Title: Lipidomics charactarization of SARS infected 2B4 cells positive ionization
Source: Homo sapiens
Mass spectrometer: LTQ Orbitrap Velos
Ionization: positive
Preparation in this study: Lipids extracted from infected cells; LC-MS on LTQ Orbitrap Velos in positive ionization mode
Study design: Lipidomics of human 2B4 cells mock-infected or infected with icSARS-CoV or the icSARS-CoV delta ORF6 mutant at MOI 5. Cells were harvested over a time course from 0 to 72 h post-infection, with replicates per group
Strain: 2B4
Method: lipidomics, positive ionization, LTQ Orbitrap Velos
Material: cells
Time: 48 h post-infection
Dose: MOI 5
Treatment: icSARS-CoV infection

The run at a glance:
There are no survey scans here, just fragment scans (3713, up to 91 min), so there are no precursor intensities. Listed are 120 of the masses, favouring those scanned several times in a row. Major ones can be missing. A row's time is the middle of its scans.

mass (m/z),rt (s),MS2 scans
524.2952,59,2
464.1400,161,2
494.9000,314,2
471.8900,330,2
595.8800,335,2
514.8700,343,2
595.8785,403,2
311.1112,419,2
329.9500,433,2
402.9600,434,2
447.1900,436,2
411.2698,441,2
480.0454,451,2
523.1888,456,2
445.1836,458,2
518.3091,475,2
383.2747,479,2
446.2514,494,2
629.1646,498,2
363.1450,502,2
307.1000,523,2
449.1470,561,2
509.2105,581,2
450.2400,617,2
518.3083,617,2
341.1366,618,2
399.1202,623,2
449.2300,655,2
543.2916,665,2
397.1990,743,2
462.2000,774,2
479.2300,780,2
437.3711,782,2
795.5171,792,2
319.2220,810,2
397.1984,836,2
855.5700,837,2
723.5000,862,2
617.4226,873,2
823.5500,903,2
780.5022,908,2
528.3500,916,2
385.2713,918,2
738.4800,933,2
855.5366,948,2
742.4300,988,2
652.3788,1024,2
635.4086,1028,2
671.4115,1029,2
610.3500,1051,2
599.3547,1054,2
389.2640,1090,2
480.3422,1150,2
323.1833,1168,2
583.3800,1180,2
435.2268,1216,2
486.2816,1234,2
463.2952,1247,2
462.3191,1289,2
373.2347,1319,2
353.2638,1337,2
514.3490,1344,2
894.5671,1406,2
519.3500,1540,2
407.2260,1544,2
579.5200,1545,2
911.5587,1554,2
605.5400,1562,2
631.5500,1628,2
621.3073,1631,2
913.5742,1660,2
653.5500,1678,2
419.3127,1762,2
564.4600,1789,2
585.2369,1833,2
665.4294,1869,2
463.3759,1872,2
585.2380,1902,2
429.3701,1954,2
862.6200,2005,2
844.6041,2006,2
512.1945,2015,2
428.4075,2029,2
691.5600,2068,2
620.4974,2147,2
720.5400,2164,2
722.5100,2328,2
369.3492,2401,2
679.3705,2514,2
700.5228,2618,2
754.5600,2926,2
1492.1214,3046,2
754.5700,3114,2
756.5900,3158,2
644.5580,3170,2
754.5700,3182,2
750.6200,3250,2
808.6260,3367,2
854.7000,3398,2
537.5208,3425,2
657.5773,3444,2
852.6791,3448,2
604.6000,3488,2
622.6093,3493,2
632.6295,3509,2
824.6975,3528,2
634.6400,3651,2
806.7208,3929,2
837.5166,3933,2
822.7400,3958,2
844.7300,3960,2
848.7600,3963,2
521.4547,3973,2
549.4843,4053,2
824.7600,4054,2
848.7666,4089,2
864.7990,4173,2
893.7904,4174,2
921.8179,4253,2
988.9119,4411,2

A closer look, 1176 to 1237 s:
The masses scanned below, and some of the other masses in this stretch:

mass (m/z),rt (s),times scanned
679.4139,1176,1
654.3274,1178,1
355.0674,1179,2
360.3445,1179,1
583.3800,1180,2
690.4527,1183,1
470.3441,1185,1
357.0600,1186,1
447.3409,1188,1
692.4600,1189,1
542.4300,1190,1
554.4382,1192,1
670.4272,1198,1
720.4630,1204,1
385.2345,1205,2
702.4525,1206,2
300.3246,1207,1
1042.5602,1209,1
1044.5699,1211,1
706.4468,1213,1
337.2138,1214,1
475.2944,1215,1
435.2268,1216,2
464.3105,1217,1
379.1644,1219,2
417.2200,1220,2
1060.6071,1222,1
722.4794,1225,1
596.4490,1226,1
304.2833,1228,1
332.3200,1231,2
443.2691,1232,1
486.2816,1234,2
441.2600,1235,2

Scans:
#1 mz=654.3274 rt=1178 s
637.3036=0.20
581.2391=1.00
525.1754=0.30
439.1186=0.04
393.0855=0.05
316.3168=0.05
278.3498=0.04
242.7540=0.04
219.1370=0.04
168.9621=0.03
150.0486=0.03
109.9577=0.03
Best ion formula, uncertain: C33H54NO8P2+. Confidence 0.58.
Chance of each structure for C33H50O8P2 [M+NH4]+:
CC(C)(C)c1ccc(OP2(=O)OCC3(CO2)COP(=O)(Oc2ccc(C(C)(C)C)cc2C(C)(C)C)OC3)c(C(C)(C)C)c1 0.33
none of these 0.67

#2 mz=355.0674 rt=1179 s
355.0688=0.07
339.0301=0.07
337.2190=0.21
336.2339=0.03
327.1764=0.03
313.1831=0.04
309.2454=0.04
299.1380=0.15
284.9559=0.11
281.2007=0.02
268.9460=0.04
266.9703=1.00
Reads as inorganic or metal-containing ion. Confidence 0.80.

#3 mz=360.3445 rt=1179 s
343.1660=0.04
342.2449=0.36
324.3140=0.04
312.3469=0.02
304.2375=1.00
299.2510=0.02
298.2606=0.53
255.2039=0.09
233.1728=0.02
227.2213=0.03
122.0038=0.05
Composition C21H46NO3+; not identified further. This scan alone may not settle the call. Some main peaks are unassigned, so the spectrum may be mixed.

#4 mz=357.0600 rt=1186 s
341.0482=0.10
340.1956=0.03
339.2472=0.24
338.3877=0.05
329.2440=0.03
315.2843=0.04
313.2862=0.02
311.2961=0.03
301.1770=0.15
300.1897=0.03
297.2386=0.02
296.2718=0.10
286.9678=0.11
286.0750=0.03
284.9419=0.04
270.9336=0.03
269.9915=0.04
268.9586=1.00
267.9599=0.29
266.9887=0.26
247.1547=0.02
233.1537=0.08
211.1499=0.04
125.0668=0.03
Reads as inorganic or metal-containing ion. This scan alone may not settle the call. Confidence 0.78.

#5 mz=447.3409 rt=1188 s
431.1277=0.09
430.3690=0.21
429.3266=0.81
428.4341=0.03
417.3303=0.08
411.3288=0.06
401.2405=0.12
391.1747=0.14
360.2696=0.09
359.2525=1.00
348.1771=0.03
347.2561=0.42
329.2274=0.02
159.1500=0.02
Best ion formula, uncertain: C26H48NaO4+. This scan alone may not settle the call.

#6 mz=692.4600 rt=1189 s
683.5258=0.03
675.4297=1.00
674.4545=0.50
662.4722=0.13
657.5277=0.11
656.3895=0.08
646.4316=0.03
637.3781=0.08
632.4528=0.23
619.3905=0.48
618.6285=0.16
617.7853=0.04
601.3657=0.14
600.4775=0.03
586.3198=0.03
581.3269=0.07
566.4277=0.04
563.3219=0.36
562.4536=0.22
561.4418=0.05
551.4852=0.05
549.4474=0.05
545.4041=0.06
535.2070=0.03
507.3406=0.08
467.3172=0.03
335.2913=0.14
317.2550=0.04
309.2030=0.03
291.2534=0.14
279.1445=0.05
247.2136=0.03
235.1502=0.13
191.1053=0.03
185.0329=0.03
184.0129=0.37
Best ion formula, uncertain: C41H62N3O6+.

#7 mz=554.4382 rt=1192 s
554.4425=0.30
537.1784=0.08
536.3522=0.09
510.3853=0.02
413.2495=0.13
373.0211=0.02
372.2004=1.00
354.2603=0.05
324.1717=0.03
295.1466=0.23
Best ion formula, uncertain: C32H60NO6+. This scan alone may not settle the call. Some main peaks are unassigned, so the spectrum may be mixed.

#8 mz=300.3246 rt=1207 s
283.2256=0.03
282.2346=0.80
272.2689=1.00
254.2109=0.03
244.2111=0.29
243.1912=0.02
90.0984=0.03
Composition C19H42NO+; not identified further. This scan alone may not settle the call.

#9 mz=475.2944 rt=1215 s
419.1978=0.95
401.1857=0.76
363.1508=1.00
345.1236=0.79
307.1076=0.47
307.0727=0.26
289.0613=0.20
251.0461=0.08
Best ion formula, uncertain: C28H44O4P+. Some main peaks are unassigned, so the spectrum may be mixed.

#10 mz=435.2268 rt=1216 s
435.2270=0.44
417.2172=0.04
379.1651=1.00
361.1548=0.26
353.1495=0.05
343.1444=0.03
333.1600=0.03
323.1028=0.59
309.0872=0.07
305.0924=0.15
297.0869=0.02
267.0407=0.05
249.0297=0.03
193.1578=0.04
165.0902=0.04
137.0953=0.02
Ranked ion formulas (unconfirmed): C24H36O5P+ 0.47. Mass differences fit C4H8 to 379.1651.

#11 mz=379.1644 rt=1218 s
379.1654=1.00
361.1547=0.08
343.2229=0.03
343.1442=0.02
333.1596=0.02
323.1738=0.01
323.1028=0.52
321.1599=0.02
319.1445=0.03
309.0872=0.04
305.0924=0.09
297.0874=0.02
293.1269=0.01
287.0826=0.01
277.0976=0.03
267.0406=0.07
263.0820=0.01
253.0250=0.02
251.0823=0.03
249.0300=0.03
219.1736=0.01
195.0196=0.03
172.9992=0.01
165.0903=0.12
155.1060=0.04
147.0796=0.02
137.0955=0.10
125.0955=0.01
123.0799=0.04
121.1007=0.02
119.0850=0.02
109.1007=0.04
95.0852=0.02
Ranked ion formulas (unconfirmed): C20H28O5P+ 0.29. Mass differences fit H2O to 361.1547, C4H8 to 323.1028. Fragments with one fitting formula: 155.1060 C9H15O2+, 137.0955 C9H13O+, 123.0799 C8H11O+, 109.1007 C8H13+.

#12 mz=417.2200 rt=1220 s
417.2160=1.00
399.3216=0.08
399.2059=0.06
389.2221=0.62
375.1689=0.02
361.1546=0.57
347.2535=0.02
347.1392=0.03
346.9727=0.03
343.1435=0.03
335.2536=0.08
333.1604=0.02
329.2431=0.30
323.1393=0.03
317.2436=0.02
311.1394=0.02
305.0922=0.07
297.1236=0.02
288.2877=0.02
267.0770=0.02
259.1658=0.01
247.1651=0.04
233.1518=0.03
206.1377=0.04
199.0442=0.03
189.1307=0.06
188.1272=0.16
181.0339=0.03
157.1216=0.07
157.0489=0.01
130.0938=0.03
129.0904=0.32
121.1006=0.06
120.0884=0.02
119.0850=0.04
Ranked ion formulas (unconfirmed): C23H33N2O3S+ 0.09. Fragments with one fitting formula: 157.1216 C9H17O2+, 129.0904 C7H13O2+, 121.1006 C9H13+, 119.0850 C9H11+.

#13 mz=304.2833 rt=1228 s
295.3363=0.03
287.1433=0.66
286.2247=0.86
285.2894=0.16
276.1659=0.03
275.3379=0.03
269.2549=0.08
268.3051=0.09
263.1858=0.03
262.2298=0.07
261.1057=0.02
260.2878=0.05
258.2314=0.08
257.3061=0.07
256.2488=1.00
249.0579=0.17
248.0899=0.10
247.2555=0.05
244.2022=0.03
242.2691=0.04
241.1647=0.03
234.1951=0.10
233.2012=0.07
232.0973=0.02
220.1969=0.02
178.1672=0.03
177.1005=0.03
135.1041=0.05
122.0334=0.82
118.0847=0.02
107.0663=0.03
Composition C17H38NO3+; not identified further. This scan alone may not settle the call. Some main peaks are unassigned, so the spectrum may be mixed.

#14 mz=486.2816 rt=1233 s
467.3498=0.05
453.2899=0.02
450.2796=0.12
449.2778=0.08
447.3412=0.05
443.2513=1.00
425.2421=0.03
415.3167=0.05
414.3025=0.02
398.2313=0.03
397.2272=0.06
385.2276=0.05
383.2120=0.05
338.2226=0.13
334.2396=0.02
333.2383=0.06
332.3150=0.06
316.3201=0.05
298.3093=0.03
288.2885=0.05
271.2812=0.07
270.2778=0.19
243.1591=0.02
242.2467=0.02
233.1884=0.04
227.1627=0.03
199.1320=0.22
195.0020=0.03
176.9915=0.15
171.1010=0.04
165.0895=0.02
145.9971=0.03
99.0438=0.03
Best ion formula, uncertain: C28H40NO6+. This scan alone may not settle the call.

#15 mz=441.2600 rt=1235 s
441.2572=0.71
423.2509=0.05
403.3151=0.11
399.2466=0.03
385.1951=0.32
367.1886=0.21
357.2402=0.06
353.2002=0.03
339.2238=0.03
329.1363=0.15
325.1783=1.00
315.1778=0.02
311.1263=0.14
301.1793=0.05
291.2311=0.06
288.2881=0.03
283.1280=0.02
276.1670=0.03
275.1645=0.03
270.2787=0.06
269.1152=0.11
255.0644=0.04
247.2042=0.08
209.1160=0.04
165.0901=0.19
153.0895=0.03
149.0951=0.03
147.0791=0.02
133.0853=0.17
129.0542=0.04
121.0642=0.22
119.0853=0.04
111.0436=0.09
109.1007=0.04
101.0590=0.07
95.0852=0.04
Fragments with one fitting formula: 133.0853 C6H13O3+, 121.0642 C8H9O+, 111.0436 C6H7O2+, 101.0590 C5H9O2+. Often a marker: 133.0853 (polyethylene glycol unit); isomers are possible.

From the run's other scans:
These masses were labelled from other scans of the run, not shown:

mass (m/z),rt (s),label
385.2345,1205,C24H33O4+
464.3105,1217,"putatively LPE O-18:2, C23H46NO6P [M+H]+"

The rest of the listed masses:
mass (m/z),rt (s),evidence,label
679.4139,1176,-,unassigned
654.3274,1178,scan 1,tentatively C33H54NO8P2+
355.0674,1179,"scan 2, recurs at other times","probably an inorganic or metal-containing ion (perhaps background, or a peak's tail)"
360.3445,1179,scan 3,probably C21H46NO3+ (the spectrum may be mixed)
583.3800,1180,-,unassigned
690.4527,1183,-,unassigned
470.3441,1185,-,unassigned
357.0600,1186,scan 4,probably an inorganic or metal-containing ion
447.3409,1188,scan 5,tentatively C26H48NaO4+
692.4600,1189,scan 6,tentatively C41H62N3O6+
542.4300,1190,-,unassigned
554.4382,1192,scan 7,tentatively C32H60NO6+ (the spectrum may be mixed)
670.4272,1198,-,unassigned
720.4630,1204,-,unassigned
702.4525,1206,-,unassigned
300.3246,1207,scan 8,probably C19H42NO+
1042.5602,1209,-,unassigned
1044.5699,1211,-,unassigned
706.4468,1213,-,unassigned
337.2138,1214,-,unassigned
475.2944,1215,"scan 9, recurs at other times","tentatively C28H44O4P+ (the spectrum may be mixed) (perhaps background, or a peak's tail)"
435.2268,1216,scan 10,unassigned
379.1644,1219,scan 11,unassigned
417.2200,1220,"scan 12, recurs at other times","unassigned (perhaps background, or a peak's tail)"
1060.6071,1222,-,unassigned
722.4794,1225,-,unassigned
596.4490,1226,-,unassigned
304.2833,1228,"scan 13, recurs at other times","probably C17H38NO3+ (the spectrum may be mixed) (perhaps background, or a peak's tail)"
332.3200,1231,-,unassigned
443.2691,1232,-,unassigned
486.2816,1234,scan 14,tentatively C28H40NO6+
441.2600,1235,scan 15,unassigned